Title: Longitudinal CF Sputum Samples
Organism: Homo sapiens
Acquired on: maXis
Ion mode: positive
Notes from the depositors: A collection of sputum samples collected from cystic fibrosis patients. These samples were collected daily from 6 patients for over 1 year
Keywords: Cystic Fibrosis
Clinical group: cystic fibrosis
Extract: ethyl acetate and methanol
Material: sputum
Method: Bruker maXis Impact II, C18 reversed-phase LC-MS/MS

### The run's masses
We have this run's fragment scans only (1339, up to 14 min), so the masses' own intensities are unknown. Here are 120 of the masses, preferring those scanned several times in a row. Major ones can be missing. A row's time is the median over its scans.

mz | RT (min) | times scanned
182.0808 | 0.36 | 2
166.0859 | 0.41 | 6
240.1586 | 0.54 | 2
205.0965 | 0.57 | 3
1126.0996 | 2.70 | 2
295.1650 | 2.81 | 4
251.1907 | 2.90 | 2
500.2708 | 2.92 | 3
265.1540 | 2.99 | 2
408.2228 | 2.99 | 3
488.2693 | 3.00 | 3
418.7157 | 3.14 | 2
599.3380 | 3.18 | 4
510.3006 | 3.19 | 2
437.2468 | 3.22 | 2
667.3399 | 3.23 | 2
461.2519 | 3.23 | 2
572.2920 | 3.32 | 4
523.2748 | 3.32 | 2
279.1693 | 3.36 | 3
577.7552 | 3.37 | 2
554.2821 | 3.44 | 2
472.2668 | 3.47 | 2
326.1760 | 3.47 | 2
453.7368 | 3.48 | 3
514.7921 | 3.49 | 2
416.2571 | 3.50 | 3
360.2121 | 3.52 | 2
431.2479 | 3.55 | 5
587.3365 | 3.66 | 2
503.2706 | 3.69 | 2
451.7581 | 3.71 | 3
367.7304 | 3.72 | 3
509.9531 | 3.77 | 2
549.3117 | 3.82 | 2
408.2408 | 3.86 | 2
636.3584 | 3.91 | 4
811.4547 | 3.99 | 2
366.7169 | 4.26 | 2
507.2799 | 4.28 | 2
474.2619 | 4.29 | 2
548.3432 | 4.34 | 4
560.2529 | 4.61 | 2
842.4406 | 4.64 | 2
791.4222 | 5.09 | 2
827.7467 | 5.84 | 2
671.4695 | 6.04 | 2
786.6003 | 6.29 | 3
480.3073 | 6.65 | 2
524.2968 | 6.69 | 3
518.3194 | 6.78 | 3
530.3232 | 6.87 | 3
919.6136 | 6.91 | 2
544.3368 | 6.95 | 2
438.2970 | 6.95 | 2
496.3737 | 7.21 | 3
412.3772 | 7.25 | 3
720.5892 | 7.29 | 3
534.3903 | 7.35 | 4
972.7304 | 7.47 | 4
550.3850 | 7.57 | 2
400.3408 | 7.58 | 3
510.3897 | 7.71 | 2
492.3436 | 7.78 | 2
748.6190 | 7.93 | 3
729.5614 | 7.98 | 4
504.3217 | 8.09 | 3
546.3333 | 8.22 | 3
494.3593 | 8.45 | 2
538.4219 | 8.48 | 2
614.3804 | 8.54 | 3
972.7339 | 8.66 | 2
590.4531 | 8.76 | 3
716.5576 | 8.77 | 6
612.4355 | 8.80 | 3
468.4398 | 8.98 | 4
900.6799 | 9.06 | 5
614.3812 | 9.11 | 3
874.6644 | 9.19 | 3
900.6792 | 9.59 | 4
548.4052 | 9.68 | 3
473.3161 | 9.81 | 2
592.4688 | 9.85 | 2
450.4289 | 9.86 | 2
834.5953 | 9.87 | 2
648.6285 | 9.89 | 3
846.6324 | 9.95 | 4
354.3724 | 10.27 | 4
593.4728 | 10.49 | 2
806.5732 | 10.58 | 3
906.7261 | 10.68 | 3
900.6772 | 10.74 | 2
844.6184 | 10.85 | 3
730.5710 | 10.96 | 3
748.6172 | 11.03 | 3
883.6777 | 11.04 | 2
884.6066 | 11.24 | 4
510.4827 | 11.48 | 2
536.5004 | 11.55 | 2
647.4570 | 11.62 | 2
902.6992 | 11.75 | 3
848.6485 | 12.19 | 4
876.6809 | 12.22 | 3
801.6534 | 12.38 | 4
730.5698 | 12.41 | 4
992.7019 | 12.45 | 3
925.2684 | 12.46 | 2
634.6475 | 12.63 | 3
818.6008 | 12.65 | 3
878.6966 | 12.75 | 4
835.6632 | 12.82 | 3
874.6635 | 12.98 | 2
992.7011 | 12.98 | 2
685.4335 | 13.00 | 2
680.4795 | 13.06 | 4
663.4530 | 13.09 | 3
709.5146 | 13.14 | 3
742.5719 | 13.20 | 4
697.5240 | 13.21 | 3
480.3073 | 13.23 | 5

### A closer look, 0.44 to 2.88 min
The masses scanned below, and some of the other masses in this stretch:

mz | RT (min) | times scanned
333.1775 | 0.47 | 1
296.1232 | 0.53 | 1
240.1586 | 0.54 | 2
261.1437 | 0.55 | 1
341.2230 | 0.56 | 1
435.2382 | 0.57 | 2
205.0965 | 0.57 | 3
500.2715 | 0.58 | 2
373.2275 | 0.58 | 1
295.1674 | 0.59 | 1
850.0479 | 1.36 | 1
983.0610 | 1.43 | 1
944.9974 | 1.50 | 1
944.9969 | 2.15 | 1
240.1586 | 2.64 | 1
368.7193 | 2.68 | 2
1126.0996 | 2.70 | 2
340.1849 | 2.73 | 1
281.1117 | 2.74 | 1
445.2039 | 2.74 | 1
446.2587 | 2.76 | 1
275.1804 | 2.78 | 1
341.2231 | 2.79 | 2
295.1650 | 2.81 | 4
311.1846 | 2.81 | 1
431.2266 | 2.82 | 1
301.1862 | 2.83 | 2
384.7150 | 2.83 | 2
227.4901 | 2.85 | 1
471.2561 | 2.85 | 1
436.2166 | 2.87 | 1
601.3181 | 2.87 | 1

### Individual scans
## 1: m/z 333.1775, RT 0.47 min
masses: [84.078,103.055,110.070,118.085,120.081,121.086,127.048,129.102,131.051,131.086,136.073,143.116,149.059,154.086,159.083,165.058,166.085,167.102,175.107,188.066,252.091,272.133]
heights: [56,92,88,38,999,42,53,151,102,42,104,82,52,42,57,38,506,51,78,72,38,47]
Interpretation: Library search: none. Formula: undetermined. Small ions: 129.102 C6H13N2O+, 120.081 C8H10N+, 103.055 C8H7+.

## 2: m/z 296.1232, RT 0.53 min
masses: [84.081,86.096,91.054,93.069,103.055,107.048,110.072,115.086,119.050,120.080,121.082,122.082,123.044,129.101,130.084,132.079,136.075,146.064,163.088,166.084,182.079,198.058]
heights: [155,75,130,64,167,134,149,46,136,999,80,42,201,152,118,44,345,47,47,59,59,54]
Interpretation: Best ion formula, uncertain: C13H18N3O5+. Confidence 0.56.
Chance of each structure for C13H17N3O5 [M+H]+: Asparaginyl-Tyrosine, NC(=O)CC(N)C(=O)NC(Cc1ccc(O)cc1)C(=O)O (24%); something else (76%)
Assigned peaks: 136.075 = C8H10NO+; 123.044 = C7H7O2+; 120.080 = C8H10N+; 115.086 = C5H11N2O+; 107.048 = C7H7O+; 103.055 = C8H7+; 93.069 = C7H9+; 91.054 = C7H7+; 86.096 = C5H12N+; 84.081 = C5H10N+

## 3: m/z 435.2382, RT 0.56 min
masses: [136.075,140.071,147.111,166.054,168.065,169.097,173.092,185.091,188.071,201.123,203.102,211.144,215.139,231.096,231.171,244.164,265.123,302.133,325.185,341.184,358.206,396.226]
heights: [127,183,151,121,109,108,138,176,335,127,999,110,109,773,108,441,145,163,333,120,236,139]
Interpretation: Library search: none. Formula: undetermined. Small ions: 173.092 C7H13N2O3+, 169.097 C8H13N2O2+, 168.065 C8H10NO3+, 140.071 C7H10NO2+, 136.075 C8H10NO+.

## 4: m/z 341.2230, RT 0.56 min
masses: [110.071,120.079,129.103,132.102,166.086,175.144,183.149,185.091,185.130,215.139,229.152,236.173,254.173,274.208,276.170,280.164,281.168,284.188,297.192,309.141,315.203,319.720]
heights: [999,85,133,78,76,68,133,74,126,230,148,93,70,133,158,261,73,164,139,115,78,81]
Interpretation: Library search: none. Formula: undetermined. Small ions: 132.102 C6H14NO2+, 110.071 C5H8N3+.

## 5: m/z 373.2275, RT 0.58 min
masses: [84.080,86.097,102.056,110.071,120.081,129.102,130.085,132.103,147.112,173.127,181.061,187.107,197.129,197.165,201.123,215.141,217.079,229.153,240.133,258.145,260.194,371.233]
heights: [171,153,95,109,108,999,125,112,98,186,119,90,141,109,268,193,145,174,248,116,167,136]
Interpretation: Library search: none. Formula: undetermined. Small ions: 147.112 C6H15N2O2+, 129.102 C6H13N2O+, 120.081 C8H10N+, 110.071 C5H8N3+.

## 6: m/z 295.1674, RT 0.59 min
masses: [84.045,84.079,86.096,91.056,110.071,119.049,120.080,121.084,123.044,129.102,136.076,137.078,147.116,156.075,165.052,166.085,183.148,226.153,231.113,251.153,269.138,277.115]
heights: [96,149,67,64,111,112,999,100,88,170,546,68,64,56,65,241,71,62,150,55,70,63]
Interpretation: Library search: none. Formula: undetermined. Small ions: 147.116 C11H15+, 129.102 C6H13N2O+, 123.044 C7H7O2+, 120.080 C8H10N+, 110.071 C5H8N3+, 86.096 C5H12N+.

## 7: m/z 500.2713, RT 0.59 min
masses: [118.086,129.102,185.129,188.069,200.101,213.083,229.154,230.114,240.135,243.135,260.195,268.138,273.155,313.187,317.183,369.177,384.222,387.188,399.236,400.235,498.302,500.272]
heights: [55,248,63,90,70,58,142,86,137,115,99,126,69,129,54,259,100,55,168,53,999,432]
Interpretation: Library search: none. Formula: undetermined. Small ions: 129.102 C6H13N2O+, 118.086 C5H12NO2+.

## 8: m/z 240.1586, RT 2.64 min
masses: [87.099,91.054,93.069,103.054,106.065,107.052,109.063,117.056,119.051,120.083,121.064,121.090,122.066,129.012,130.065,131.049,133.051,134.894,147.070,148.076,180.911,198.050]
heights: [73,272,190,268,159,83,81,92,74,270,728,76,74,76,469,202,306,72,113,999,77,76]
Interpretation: Likely Salbutamol, CC(C)(C)NCC(O)c1ccc(O)c(CO)c1 (C13H21NO3, [M+H]+). Confidence 0.76.
Chance of each structure for C13H21NO3 [M+H]+: Salbutamol, CC(C)(C)NCC(O)c1ccc(O)c(CO)c1 (76%); something else (24%)
Assigned peaks: 131.049 = C9H7O+; 130.065 = C9H8N+; 121.064 = C8H9O+; 106.065 = C7H8N+; 103.054 = C8H7+; 93.069 = C7H9+; 91.054 = C7H7+ benzyl/tropylium

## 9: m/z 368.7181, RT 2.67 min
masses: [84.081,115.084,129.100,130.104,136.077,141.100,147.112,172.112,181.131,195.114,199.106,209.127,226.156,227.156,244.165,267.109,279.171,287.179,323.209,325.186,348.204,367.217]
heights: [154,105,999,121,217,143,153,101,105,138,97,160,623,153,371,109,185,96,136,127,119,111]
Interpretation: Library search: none. Formula: undetermined. Small ions: 147.112 C6H15N2O2+, 84.081 C5H10N+.

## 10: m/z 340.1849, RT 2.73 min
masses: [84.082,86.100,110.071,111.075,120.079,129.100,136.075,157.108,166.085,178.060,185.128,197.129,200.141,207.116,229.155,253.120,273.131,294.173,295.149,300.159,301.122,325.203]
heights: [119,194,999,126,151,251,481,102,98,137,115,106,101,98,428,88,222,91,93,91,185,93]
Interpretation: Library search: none. Formula: undetermined. Small ions: 157.108 C6H13N4O+, 136.075 C8H10NO+, 110.071 C5H8N3+.

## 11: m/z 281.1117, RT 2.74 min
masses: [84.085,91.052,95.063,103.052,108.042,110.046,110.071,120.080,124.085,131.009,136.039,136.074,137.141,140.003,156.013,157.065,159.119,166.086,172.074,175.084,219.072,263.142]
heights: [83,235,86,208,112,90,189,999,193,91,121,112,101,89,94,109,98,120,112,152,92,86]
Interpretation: Ion C13H17N2O5+, likely [M+H]+ of C13H16N2O5; structure open. This scan alone may not settle the call. Confidence 0.78.
Chance of each structure for C13H16N2O5 [M+H]+: H-phe-asp-oh, NC(Cc1ccccc1)C(=O)NC(CC(=O)O)C(=O)O (26%); Asp-Phe, NC(CC(=O)O)C(=O)NC(Cc1ccccc1)C(=O)O (14%); something else (60%)
Assigned peaks: 166.086 = C9H12NO2+; 157.065 = C11H9O+; 136.039 = C7H6NO2+; 131.009 = C3H3N2O4+; 120.080 = C8H10N+

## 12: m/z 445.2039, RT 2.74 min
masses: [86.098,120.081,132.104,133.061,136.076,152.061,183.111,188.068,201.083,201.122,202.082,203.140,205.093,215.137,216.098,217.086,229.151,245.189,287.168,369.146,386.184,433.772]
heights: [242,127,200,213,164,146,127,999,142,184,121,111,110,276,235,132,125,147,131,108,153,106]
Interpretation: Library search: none. Formula: undetermined. Small ions: 120.081 C8H10N+.

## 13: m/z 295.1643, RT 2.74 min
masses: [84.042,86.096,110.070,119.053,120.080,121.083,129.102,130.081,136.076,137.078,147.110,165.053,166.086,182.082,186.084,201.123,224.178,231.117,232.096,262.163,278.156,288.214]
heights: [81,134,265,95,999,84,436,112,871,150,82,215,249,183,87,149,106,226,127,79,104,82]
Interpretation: [M+H]+ of C15H22N2O4; a weak lead is H-Leu-Tyr-OH, CC(C)CC(N)C(=O)NC(Cc1ccc(O)cc1)C(=O)O or something close to it. Confidence 0.58. Likely class: Carboxylic acids and derivatives.
Assigned peaks: 232.096 = C13H14NO3+; 201.123 = C9H17N2O3+; 182.082 = C9H12NO3+; 166.086 = C9H12NO2+; 136.076 = C8H10NO+; 129.102 = C6H13N2O+; 120.080 = C8H10N+; 86.096 = C5H12N+

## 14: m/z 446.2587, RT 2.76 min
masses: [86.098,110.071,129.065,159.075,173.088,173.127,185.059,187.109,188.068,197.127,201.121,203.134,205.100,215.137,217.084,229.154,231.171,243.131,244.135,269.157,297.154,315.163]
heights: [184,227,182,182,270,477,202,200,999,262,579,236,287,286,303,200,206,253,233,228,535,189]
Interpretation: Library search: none. Formula: undetermined. Small ions: 159.075 C6H11N2O3+, 110.071 C5H8N3+.

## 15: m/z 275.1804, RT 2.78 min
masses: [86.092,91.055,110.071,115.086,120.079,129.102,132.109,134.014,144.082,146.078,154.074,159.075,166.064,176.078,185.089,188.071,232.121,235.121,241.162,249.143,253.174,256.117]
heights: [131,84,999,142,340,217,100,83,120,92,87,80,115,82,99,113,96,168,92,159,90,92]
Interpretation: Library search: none. Formula: undetermined. Small ions: 129.102 C6H13N2O+.

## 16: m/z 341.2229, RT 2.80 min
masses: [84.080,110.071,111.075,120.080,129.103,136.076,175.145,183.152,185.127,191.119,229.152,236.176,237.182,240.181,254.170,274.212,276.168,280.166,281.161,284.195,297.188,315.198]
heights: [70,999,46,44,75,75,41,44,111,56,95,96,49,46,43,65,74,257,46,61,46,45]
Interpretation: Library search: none. Formula: undetermined. Small ions: 136.076 C8H10NO+, 110.071 C5H8N3+.

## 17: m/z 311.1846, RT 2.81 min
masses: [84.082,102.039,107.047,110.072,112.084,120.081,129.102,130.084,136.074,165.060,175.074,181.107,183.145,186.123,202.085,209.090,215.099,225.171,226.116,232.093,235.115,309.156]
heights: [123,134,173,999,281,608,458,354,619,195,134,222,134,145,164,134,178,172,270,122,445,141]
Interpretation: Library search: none. Formula: undetermined. Small ions: 129.102 C6H13N2O+, 120.081 C8H10N+.

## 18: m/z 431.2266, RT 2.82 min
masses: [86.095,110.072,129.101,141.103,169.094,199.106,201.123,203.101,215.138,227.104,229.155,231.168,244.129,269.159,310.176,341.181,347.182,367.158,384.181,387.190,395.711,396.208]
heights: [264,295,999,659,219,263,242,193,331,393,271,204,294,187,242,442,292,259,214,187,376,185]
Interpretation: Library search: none. Candidate ion formulas, none certain: C19H33N6NaO2P+, score 0.11. Small ions: 141.103 C7H13N2O+.

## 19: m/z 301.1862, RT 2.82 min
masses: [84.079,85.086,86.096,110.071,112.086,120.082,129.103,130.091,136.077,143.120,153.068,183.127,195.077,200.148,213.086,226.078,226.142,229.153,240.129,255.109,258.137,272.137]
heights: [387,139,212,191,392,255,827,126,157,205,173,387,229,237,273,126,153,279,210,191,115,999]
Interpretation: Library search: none. Formula: undetermined. Small ions: 112.086 C5H10N3+, 110.071 C5H8N3+, 86.096 C5H12N+.

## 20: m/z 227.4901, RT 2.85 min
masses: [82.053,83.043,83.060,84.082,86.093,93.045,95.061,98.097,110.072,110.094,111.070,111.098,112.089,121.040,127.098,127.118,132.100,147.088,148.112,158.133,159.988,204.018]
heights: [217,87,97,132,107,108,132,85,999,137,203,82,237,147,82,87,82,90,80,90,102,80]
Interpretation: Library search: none. Formula: undetermined.

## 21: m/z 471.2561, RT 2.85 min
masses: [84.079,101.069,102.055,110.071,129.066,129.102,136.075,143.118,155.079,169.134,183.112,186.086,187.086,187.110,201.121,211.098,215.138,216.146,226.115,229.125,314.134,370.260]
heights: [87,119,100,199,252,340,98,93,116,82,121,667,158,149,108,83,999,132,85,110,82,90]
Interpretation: Ion C20H35N6O7+, likely [M+H]+ of C20H34N6O7; structure open. Confidence 0.71. Likely class: Polypeptides. This scan alone may not settle the call.
Assigned peaks: 314.134 = C13H20N3O6+; 215.138 = C10H19N2O3+; 187.110 = C11H13N3+•; 187.086 = C11H11N2O+; 186.086 = C7H12N3O3+; 183.112 = C9H15N2O2+; 169.134 = C9H17N2O+; 155.079 = C5H9N5O+•; 143.118 = C7H15N2O+; 136.075 = C8H10NO+; 129.102 = C6H13N2O+; 129.066 = C5H9N2O2+; 110.071 = C5H8N3+; 102.055 = C4H8NO2+

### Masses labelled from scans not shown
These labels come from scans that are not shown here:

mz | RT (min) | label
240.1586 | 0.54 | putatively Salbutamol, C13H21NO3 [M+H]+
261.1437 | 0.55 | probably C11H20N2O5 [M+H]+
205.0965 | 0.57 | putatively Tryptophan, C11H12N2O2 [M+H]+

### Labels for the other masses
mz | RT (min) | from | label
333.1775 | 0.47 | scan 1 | unknown
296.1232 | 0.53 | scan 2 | tentatively C13H18N3O5+
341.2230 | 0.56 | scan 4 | unknown
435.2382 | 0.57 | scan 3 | unknown
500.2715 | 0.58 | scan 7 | unknown
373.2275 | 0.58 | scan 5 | unknown
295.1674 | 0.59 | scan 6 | unknown
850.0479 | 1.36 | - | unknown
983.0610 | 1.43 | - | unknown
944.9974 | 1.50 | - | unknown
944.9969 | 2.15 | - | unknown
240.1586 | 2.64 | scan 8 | likely Salbutamol, C13H21NO3 [M+H]+
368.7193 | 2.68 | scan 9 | unknown
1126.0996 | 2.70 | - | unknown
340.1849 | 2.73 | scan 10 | unknown
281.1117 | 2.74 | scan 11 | probably C13H16N2O5 [M+H]+
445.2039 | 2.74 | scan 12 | unknown
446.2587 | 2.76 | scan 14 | unknown
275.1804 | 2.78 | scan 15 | unknown
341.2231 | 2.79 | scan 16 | unknown
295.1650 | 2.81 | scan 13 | tentatively H-Leu-Tyr-OH or an isomer, C15H22N2O4 [M+H]+
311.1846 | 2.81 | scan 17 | unknown
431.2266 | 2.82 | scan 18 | unknown
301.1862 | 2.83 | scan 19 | unknown
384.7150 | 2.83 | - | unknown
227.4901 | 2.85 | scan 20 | unknown
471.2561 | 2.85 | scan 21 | probably C20H34N6O7 [M+H]+
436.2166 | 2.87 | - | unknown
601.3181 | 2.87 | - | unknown